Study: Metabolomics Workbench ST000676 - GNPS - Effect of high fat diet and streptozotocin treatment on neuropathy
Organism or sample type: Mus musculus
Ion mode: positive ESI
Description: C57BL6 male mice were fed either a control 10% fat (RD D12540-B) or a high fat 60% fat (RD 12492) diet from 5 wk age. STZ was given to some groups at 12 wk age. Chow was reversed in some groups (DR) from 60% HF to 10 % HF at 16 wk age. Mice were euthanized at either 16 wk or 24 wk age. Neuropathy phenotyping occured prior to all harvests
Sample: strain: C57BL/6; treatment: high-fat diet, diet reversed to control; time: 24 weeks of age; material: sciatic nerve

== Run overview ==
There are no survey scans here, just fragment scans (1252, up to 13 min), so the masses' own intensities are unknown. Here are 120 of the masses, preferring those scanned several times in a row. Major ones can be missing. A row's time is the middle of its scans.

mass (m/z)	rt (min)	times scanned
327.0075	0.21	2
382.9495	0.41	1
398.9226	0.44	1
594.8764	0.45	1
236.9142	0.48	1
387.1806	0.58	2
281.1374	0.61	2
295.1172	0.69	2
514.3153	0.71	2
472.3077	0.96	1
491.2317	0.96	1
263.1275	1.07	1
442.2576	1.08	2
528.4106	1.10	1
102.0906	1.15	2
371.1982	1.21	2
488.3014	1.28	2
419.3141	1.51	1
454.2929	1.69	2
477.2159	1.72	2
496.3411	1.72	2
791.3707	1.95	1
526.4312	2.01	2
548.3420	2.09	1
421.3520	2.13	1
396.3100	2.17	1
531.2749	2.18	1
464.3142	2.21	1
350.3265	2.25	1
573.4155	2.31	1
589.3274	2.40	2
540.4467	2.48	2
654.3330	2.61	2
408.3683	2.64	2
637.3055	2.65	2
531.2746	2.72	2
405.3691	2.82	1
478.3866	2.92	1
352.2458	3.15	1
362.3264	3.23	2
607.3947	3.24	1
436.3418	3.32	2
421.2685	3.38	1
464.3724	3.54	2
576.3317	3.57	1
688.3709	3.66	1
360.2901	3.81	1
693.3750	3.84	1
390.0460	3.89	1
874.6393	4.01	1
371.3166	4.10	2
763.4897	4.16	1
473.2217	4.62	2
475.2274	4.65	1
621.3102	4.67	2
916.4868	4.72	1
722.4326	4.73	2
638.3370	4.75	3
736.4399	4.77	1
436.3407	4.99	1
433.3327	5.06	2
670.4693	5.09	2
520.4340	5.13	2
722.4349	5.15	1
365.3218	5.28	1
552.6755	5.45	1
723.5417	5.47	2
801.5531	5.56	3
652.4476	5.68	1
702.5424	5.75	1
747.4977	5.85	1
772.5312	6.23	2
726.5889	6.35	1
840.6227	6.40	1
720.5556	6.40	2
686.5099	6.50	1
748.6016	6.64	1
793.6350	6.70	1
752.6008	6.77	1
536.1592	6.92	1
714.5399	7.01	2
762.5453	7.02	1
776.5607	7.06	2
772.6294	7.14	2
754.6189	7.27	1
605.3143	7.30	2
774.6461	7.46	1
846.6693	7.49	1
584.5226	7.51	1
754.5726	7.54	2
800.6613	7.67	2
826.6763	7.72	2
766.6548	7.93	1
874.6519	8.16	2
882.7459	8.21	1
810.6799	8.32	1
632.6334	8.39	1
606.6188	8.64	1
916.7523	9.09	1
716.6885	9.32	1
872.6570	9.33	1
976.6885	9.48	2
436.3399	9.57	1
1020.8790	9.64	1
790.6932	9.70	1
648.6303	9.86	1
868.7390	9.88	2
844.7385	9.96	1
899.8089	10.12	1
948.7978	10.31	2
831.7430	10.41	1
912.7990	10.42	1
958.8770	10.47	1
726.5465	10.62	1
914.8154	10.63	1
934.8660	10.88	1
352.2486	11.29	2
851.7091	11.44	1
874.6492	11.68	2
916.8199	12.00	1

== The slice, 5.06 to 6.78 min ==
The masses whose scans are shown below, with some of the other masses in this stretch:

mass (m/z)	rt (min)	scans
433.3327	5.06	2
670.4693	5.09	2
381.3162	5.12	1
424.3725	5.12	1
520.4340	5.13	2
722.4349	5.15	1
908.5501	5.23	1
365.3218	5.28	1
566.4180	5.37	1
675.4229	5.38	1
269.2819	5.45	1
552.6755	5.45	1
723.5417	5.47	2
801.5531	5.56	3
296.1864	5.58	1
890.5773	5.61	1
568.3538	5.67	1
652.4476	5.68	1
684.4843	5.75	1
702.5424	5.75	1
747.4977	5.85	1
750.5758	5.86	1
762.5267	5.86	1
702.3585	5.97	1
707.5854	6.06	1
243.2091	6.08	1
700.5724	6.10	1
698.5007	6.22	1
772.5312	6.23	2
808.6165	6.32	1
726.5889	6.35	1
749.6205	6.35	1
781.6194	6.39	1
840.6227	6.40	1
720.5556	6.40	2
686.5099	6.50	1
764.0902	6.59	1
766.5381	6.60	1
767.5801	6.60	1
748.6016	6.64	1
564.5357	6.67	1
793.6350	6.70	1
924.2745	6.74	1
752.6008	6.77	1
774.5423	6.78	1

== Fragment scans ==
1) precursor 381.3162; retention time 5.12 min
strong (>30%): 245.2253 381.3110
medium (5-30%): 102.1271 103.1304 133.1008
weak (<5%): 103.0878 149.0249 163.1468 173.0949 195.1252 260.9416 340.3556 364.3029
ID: Fragments with one fitting formula: 133.1008 C10H13+, 102.1271 C6H16N+. Formula: undetermined. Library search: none.

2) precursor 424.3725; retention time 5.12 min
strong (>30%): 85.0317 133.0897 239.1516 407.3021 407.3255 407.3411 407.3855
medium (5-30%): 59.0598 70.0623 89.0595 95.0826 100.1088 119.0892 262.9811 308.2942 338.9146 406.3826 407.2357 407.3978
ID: Fragments with one fitting formula: 89.0595 C4H9O2+, 59.0598 C2H7N2+. Formula: undetermined. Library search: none.

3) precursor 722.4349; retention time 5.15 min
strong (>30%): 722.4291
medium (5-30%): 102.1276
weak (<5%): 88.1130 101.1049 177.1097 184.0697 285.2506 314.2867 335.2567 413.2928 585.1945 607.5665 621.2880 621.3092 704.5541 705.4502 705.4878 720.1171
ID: Fragments with one fitting formula: 102.1276 C6H16N+, 88.1130 C5H14N+. Formula: undetermined. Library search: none.

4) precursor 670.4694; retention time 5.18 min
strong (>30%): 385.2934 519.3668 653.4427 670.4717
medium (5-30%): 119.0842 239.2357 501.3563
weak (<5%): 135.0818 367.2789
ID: Tentative composition C40H64NO7+. Confidence 0.62.
Assigned peaks:
- m/z 670.4717 C40H64NO7+ (precursor)
- m/z 653.4427 C40H61O7+ (loss of NH3)
- m/z 519.3668 C31H51O6+ (loss of C9H13NO)
- m/z 501.3563 C31H49O5+ (loss of C9H15NO2)
- m/z 385.2934 C22H41O5+
- m/z 239.2357 C16H31O+
- m/z 119.0842 C9H11+

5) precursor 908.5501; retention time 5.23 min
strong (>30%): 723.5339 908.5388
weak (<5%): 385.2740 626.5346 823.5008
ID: Tentative composition C52H79NO10P+. Confidence 0.88.

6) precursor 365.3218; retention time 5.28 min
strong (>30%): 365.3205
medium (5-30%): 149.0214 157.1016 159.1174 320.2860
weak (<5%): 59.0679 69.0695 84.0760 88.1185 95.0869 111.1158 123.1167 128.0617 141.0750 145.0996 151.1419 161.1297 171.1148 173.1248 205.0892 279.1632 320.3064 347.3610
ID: Fragments with one fitting formula: 159.1174 C12H15+, 157.1016 C12H13+, 123.1167 C9H15+, 111.1158 C8H15+. Formula: undetermined. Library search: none.

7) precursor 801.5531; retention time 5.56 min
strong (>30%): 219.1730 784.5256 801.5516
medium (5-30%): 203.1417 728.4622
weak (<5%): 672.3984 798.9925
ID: [M+NH4]+ of C48H69N3O6; best candidate, uncertain: Irganox 3114, CC(C)(C)c1cc(Cn2c(=O)n(Cc3cc(C(C)(C)C)c(O)c(C(C)(C)C)c3)c(=O)n(Cc3cc(C(C)(C)C)c(O)c(C(C)(C)C)c3)c2=O)cc(C(C)(C)C)c1O. Confidence 0.66.
Assigned peaks:
- m/z 801.5516 C48H73N4O6+ (precursor)
- m/z 784.5256 C48H70N3O6+ (loss of NH3)
- m/z 728.4622 C44H62N3O6+ (loss of C4H11N)
- m/z 219.1730 C15H23O+
- m/z 203.1417 C14H19O+
Structure candidates for C48H69N3O6 [M+NH4]+, most likely first:
- Irganox 3114, CC(C)(C)c1cc(Cn2c(=O)n(Cc3cc(C(C)(C)C)c(O)c(C(C)(C)C)c3)c(=O)n(Cc3cc(C(C)(C)C)c(O)c(C(C)(C)C)c3)c2=O)cc(C(C)(C)C)c1O 0.66
- not listed 0.34

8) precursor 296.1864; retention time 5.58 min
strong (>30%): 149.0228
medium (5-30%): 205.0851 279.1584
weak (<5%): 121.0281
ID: Tentatively Dibutyl phthalate, CCCCOC(=O)c1ccccc1C(=O)OCCCC or a related isomer (C16H22O4, [M+NH4]+). Confidence 0.53.
Assigned peaks:
- m/z 279.1584 C16H23O4+ (loss of NH3)
- m/z 149.0228 C8H5O3+

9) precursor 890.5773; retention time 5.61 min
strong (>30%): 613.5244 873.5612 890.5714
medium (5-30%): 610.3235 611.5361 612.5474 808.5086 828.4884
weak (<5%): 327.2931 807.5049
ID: Tentative composition C46H85NO13P+. Another ion of the same compound would help confirm this. Confidence 0.87.
Assigned peaks:
- m/z 890.5714 C46H85NO13P+ (precursor)
- m/z 808.5086 C44H75NO10P+
- m/z 807.5049 C41H76O13P+ (loss of C5H9N)
- m/z 611.5361 C41H71O3+

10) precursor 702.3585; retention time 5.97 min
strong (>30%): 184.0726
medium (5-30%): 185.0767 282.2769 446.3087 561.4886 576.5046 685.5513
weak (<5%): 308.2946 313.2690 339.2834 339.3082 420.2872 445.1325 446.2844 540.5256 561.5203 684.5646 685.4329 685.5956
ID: Formula: undetermined. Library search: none.

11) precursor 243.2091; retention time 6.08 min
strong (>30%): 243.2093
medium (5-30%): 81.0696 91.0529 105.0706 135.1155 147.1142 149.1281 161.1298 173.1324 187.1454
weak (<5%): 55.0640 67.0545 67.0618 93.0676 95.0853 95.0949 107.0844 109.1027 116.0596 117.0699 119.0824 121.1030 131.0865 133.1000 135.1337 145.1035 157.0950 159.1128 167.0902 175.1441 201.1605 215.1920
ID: Tentative composition C18H27+. This scan alone may not settle the call.

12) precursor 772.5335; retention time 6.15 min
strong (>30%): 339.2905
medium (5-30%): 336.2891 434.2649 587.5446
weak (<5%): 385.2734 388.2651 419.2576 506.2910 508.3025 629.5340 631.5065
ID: Tentative composition C45H75NO7P+. This scan alone may not settle the call. Confidence 0.57.
Assigned peaks:
- m/z 434.2649 C21H41NO6P+
- m/z 385.2734 C25H37O3+
- m/z 339.2905 C21H39O3+
- m/z 336.2891 C21H38NO2+

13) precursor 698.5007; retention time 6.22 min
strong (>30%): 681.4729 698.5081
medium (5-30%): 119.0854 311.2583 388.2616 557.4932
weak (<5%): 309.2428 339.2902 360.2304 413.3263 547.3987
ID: Precursor loses NH3 to 681.4729. Fragments with one fitting formula: 119.0854 C9H11+. Tentative formulas, best first: C42H68NO7+, score 0.46. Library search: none.

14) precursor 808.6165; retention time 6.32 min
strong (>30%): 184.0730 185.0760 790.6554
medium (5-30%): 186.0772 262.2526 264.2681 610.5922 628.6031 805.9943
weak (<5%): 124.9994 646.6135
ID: Tentative composition C47H87NO7P+. This scan alone may not settle the call. Confidence 0.56.
Assigned peaks:
- m/z 628.6031 C42H78NO2+ (loss of C5H9O5P)
- m/z 610.5922 C42H76NO+ (loss of C5H11O6P)
- m/z 264.2681 C18H34N+
- m/z 262.2526 C18H32N+
- m/z 184.0730 C5H15NO4P+

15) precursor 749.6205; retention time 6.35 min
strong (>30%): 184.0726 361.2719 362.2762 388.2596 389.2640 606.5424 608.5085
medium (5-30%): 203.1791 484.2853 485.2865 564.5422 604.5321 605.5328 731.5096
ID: Tentative composition C41H86N2O7P+. Confidence 0.59.
Assigned peaks:
- m/z 606.5424 C38H72NO4+
- m/z 388.2596 C20H39NO4P+
- m/z 361.2719 C23H37O3+
- m/z 203.1791 C15H23+
- m/z 184.0726 C5H15NO4P+

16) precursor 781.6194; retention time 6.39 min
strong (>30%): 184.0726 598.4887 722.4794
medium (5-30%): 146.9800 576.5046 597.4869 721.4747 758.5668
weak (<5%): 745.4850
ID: Lipid SM 40:4;O2 (C45H85N2O6P, [M+H]+); chains and positions are not fixed.

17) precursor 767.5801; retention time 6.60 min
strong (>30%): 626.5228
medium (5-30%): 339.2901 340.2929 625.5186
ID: Tentative composition C44H81NO7P+. What was isolated is the M+1 isotope of that ion. Confidence 0.65.

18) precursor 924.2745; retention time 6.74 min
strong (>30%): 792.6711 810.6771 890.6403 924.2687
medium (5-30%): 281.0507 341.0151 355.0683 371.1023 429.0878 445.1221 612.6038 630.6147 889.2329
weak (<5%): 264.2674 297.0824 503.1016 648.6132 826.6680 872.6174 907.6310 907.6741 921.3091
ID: Reads as siloxane background ion. This scan alone may not settle the call. Confidence 0.93.

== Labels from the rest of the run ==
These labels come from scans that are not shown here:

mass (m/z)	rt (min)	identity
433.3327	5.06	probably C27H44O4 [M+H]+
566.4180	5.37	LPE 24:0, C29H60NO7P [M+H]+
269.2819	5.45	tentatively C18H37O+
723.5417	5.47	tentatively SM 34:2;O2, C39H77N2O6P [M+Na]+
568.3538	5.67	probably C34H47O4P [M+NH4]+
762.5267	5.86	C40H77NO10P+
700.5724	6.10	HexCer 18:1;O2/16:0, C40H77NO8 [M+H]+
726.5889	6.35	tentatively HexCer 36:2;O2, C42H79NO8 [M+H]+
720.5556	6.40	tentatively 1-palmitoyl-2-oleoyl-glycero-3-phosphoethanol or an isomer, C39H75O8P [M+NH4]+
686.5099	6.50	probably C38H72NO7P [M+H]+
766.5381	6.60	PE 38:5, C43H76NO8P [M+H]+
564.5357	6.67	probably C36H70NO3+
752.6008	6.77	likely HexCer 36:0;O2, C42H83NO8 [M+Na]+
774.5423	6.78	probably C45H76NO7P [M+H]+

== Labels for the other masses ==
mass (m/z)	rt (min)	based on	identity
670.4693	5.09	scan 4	tentatively C40H64NO7+
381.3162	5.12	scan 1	unknown
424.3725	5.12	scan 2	unknown
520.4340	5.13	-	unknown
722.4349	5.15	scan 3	unknown
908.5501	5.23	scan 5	tentatively C52H79NO10P+
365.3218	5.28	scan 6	unknown
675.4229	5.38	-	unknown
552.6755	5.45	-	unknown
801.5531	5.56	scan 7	tentatively Irganox 3114, C48H69N3O6 [M+NH4]+, usually a lab contaminant
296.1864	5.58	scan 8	tentatively Dibutyl phthalate or an isomer, C16H22O4 [M+NH4]+, usually a lab contaminant
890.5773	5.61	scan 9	tentatively C46H85NO13P+
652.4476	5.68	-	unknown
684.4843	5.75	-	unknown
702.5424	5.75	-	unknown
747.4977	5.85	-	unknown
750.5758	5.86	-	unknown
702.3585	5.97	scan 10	unknown
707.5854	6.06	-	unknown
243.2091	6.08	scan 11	tentatively C18H27+
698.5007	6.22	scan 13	unknown
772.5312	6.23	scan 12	tentatively C45H75NO7P+
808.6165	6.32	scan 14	tentatively C47H87NO7P+
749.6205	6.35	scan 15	tentatively C41H86N2O7P+
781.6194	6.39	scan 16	likely SM 40:4;O2, C45H85N2O6P [M+H]+
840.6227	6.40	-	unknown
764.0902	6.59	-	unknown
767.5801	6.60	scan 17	perhaps an isotope peak of C44H81NO7P+
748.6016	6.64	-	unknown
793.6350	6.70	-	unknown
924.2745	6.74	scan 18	probably a siloxane background ion